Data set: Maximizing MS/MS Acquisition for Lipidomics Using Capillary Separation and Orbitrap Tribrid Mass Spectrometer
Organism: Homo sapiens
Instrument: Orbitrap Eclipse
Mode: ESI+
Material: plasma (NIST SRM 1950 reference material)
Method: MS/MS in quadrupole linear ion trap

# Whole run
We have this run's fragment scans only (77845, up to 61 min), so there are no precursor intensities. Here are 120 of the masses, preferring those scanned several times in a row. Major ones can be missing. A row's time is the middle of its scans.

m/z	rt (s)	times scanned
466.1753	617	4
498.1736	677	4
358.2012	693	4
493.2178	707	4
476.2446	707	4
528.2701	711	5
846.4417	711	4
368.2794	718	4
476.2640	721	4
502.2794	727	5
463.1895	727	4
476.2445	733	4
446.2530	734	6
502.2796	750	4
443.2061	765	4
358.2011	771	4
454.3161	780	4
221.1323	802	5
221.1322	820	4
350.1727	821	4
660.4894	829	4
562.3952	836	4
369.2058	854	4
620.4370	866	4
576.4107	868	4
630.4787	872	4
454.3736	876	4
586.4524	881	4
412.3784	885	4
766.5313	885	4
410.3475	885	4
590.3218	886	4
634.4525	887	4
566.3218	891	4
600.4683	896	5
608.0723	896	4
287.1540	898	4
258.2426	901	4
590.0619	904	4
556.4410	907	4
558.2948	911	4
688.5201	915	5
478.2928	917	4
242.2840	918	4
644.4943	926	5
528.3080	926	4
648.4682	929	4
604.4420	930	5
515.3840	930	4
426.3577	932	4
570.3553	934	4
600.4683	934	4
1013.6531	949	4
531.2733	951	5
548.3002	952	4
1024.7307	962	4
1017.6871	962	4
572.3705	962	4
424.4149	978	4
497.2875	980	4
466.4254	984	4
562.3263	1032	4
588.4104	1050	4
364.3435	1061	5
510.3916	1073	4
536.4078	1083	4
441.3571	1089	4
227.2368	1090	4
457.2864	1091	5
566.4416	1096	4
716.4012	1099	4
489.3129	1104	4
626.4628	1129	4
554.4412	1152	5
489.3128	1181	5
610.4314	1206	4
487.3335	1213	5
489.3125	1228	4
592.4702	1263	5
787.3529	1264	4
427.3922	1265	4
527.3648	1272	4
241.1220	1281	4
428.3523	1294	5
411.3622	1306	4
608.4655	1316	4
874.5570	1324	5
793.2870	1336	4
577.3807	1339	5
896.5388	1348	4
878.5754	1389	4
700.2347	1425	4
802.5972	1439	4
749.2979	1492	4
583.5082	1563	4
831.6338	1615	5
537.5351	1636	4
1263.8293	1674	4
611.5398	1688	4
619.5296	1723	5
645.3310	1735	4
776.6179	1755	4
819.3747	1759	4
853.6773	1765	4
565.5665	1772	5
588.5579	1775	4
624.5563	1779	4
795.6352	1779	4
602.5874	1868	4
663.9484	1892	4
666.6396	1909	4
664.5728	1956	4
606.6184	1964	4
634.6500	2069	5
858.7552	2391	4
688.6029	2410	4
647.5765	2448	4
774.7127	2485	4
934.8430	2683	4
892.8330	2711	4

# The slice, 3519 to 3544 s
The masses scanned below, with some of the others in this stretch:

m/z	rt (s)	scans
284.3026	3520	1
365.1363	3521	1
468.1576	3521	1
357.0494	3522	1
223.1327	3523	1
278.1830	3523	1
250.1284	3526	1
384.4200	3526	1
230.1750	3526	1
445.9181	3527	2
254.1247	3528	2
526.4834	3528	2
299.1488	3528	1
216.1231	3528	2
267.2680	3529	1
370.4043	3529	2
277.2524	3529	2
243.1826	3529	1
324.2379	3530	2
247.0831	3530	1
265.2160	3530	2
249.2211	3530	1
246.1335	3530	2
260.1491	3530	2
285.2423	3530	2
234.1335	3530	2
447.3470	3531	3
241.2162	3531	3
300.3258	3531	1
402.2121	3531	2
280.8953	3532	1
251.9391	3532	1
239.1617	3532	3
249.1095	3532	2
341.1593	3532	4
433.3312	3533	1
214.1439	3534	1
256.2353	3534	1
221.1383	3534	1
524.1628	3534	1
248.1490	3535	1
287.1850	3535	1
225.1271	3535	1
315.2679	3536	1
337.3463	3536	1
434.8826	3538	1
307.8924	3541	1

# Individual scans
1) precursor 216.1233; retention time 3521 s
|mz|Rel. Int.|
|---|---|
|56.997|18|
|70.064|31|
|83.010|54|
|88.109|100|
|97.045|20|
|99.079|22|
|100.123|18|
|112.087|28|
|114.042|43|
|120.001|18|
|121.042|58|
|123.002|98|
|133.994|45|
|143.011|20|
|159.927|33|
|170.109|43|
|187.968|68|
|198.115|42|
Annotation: Losses from the precursor: C6H10O4 to 70.064.

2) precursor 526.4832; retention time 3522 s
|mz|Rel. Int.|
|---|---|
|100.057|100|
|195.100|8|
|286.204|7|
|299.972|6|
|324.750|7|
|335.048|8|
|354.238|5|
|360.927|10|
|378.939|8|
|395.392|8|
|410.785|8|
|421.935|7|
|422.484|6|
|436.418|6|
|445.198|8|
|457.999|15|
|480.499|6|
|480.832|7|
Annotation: Best ion formula, uncertain: C32H64NO4+. Some main peaks are unassigned, so the spectrum may be mixed.

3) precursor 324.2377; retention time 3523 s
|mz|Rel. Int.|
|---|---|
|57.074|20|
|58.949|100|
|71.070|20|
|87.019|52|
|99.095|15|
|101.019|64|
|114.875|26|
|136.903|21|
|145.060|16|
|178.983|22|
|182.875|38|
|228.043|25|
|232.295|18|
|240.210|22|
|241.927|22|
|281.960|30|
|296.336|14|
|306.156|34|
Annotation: Not annotated.

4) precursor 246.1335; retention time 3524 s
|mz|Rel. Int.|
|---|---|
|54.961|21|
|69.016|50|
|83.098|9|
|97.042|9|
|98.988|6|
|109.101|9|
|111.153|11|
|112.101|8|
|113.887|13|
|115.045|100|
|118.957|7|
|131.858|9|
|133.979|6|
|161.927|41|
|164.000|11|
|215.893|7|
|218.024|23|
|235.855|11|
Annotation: No confident match or formula.

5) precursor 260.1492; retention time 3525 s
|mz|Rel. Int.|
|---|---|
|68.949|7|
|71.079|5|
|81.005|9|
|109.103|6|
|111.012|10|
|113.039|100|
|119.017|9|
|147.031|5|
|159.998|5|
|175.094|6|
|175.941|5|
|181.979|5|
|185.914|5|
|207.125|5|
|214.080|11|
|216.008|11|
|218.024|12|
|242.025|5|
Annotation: Best ion formula, uncertain: C12H22NO5+. Estimated probability 0.85.
Peak formulas, by exact mass: 113.039 C9H5+

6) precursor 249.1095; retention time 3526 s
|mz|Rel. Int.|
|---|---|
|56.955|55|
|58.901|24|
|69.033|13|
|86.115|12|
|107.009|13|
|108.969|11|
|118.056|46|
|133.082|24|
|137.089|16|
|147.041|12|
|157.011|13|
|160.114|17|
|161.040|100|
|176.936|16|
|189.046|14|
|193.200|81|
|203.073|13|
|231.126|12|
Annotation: Composition C12H18NaO4+; not identified further. Another ion of the same compound would help confirm this. Some main peaks are unassigned, so the spectrum may be mixed.

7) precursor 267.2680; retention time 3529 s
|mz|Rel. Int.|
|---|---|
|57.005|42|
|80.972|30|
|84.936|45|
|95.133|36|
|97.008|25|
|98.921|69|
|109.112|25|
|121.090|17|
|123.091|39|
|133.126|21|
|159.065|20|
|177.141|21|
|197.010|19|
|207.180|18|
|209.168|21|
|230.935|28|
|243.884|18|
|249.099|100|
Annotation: No annotation.

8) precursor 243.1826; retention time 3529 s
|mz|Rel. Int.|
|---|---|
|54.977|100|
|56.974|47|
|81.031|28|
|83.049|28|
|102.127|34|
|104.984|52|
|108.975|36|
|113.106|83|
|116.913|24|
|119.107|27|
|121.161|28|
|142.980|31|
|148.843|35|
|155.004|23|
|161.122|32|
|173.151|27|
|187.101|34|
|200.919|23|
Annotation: Unknown.

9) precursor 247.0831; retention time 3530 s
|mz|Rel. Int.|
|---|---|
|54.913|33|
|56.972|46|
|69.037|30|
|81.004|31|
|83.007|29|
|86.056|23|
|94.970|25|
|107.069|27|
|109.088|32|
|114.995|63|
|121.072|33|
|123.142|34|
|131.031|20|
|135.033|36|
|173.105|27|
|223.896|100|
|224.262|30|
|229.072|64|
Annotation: Losses from the precursor: H2O to 229.072.

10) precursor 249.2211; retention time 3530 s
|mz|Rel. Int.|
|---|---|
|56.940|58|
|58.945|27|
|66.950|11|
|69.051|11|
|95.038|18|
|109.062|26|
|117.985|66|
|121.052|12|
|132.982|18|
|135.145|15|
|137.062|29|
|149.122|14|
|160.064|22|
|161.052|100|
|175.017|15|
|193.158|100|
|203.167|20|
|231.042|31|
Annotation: Best ion formula, uncertain: C17H29O+. Some main peaks are unassigned, so the spectrum may be mixed.

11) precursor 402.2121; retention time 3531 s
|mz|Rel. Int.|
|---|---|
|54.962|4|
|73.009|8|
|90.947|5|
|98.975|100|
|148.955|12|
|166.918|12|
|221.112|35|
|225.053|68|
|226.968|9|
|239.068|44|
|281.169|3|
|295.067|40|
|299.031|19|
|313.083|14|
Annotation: Likely siloxane background ion. This scan alone may not settle the call. Estimated probability 0.93.

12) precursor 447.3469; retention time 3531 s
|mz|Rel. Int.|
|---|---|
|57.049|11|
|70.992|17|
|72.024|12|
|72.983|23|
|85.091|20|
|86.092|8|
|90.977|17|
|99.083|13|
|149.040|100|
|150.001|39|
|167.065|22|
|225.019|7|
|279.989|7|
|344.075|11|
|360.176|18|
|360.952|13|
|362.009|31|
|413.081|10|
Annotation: Best ion formula, uncertain: C28H47O4+. Some main peaks are unassigned, so the spectrum may be mixed.

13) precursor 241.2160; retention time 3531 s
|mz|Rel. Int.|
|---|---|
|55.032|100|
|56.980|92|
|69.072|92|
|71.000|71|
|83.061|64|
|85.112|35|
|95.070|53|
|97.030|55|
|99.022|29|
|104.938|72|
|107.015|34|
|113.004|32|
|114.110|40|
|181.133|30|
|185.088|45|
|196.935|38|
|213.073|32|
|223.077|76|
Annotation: Best ion formula, uncertain: C15H29O2+. Some main peaks are unassigned, so the spectrum may be mixed.

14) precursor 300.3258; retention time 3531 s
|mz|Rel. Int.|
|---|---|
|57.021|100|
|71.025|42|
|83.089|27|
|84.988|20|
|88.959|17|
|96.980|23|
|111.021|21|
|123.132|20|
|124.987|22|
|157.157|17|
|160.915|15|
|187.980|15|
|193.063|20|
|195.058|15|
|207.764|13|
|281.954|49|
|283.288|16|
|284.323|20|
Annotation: Best ion formula, uncertain: C19H42NO+. Some main peaks are unassigned, so the spectrum may be mixed.

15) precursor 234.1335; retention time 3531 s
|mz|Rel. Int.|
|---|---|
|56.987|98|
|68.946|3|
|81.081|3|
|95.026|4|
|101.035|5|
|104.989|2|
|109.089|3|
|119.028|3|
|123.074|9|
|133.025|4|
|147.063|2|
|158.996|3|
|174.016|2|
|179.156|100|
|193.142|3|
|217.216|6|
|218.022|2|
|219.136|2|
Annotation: Best ion formula, uncertain: C10H20NO5+. Another ion of the same compound would help confirm this. Some main peaks are unassigned, so the spectrum may be mixed.

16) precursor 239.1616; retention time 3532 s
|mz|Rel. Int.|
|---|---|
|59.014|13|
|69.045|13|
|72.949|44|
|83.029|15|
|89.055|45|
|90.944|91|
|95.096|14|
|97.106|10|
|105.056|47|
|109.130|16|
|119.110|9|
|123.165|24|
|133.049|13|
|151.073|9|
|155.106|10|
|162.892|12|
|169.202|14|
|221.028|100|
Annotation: Unassigned.

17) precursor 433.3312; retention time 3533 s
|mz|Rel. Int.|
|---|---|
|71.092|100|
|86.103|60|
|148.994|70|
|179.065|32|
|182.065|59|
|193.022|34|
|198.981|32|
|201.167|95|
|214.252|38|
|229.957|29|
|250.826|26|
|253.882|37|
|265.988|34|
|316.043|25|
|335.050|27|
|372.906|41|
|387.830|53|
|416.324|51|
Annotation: Best ion formula, uncertain: C27H45O4+. Some main peaks are unassigned, so the spectrum may be mixed.

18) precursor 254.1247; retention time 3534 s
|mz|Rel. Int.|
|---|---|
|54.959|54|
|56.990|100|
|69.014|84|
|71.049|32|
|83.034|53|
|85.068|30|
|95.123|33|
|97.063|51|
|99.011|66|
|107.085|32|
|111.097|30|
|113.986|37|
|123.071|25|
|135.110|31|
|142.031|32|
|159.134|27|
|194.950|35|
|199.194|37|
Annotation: Unknown.

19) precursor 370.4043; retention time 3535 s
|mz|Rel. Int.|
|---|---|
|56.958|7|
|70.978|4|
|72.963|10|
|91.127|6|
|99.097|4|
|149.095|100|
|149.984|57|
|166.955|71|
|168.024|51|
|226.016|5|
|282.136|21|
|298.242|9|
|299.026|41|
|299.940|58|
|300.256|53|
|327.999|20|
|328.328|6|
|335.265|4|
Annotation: Best ion formula, uncertain: C24H52NO+. Some main peaks are unassigned, so the spectrum may be mixed.

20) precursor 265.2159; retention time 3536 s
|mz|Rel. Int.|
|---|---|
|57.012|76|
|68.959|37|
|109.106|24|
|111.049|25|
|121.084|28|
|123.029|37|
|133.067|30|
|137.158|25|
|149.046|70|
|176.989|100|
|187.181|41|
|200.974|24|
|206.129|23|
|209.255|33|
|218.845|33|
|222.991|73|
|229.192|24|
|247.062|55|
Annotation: Unknown.

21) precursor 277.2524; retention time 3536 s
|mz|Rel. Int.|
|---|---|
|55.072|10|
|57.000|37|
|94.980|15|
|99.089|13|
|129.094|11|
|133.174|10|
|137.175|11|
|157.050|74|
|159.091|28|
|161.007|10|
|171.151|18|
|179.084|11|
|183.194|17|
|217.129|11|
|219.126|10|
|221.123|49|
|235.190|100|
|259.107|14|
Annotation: Unassigned.

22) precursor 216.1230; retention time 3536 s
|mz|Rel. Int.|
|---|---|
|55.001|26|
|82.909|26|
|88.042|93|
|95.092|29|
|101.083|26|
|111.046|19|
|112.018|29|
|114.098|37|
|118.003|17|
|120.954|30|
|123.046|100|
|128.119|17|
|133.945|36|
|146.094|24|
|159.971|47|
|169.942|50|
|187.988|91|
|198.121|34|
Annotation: Best ion formula, uncertain: C10H18NO4+. Some main peaks are unassigned, so the spectrum may be mixed.

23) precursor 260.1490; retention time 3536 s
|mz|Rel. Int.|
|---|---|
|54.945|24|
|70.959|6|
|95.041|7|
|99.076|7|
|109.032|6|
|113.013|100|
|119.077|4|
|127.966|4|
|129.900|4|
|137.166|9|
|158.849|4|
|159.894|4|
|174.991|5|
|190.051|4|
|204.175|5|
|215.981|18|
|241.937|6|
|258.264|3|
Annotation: Best ion formula, uncertain: C12H22NO5+. This scan alone may not settle the call. Some main peaks are unassigned, so the spectrum may be mixed.

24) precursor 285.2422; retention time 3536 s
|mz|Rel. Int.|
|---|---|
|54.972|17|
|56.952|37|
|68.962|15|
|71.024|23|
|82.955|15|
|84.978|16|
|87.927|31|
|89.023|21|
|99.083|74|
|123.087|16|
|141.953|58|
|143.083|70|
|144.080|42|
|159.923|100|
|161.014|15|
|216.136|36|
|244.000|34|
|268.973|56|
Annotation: Unknown.

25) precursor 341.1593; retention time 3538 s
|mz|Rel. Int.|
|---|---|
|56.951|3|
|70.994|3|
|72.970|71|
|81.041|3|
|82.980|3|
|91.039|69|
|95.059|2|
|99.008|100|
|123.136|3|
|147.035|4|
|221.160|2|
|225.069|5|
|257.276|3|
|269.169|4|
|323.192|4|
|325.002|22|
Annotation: Best ion formula, uncertain: C17H25O7+. Estimated probability 0.51.
Peak formulas, by exact mass: 99.008 C4H3O3+ | 91.039 C3H7O3+

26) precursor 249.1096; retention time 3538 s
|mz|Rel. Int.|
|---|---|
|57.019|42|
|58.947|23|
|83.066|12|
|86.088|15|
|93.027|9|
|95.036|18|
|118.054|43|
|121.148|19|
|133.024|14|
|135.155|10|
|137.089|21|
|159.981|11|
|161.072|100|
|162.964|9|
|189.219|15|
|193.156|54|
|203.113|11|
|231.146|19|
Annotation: Composition C12H18NaO4+; not identified further. Another ion of the same compound would help confirm this. Some main peaks are unassigned, so the spectrum may be mixed.

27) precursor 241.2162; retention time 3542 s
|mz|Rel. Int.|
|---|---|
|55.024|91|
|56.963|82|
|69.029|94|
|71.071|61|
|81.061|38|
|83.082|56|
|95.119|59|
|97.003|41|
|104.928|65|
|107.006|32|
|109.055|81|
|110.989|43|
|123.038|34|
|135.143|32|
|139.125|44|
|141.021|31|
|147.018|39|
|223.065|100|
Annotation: Best ion formula, uncertain: C15H29O2+. Some main peaks are unassigned, so the spectrum may be mixed.

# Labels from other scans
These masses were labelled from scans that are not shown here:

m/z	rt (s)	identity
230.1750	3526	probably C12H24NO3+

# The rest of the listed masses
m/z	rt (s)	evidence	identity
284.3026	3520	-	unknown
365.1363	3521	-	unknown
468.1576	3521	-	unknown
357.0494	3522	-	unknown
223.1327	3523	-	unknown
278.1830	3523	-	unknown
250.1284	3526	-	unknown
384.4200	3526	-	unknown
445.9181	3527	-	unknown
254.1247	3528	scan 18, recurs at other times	unknown (perhaps background, or a peak's tail)
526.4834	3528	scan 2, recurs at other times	tentatively C32H64NO4+ (the spectrum may be mixed) (perhaps background, or a peak's tail)
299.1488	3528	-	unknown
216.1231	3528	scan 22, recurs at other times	tentatively C10H18NO4+ (the spectrum may be mixed) (perhaps background, or a peak's tail)
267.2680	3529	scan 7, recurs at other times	unknown (perhaps background, or a peak's tail)
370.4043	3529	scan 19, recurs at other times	tentatively C24H52NO+ (the spectrum may be mixed) (perhaps background, or a peak's tail)
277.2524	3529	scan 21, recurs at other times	unknown (perhaps background, or a peak's tail)
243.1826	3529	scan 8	unknown
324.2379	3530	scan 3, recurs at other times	unknown (perhaps background, or a peak's tail)
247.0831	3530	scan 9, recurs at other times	unknown (perhaps background, or a peak's tail)
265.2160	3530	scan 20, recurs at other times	unknown (perhaps background, or a peak's tail)
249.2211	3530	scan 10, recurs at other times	tentatively C17H29O+ (the spectrum may be mixed) (perhaps background, or a peak's tail)
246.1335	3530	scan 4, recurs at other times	unknown (perhaps background, or a peak's tail)
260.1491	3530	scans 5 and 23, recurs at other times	tentatively C12H22NO5+ (perhaps background, or a peak's tail)
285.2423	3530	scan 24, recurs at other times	unknown (perhaps background, or a peak's tail)
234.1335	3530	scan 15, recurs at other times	tentatively C10H20NO5+ (the spectrum may be mixed) (perhaps background, or a peak's tail)
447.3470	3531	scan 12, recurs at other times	tentatively C28H47O4+ (the spectrum may be mixed) (perhaps background, or a peak's tail)
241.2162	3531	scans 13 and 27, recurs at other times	tentatively C15H29O2+ (the spectrum may be mixed) (perhaps background, or a peak's tail)
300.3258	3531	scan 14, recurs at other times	tentatively C19H42NO+ (the spectrum may be mixed) (perhaps background, or a peak's tail)
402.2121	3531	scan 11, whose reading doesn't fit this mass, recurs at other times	unknown (perhaps background, or a peak's tail)
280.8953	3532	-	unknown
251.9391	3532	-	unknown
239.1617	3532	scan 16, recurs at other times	unknown (perhaps background, or a peak's tail)
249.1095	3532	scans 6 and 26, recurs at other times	probably C12H18NaO4+ (the spectrum may be mixed) (perhaps background, or a peak's tail)
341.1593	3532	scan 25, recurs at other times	tentatively C17H25O7+ (perhaps background, or a peak's tail)
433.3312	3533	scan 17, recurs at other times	tentatively C27H45O4+ (the spectrum may be mixed) (perhaps background, or a peak's tail)
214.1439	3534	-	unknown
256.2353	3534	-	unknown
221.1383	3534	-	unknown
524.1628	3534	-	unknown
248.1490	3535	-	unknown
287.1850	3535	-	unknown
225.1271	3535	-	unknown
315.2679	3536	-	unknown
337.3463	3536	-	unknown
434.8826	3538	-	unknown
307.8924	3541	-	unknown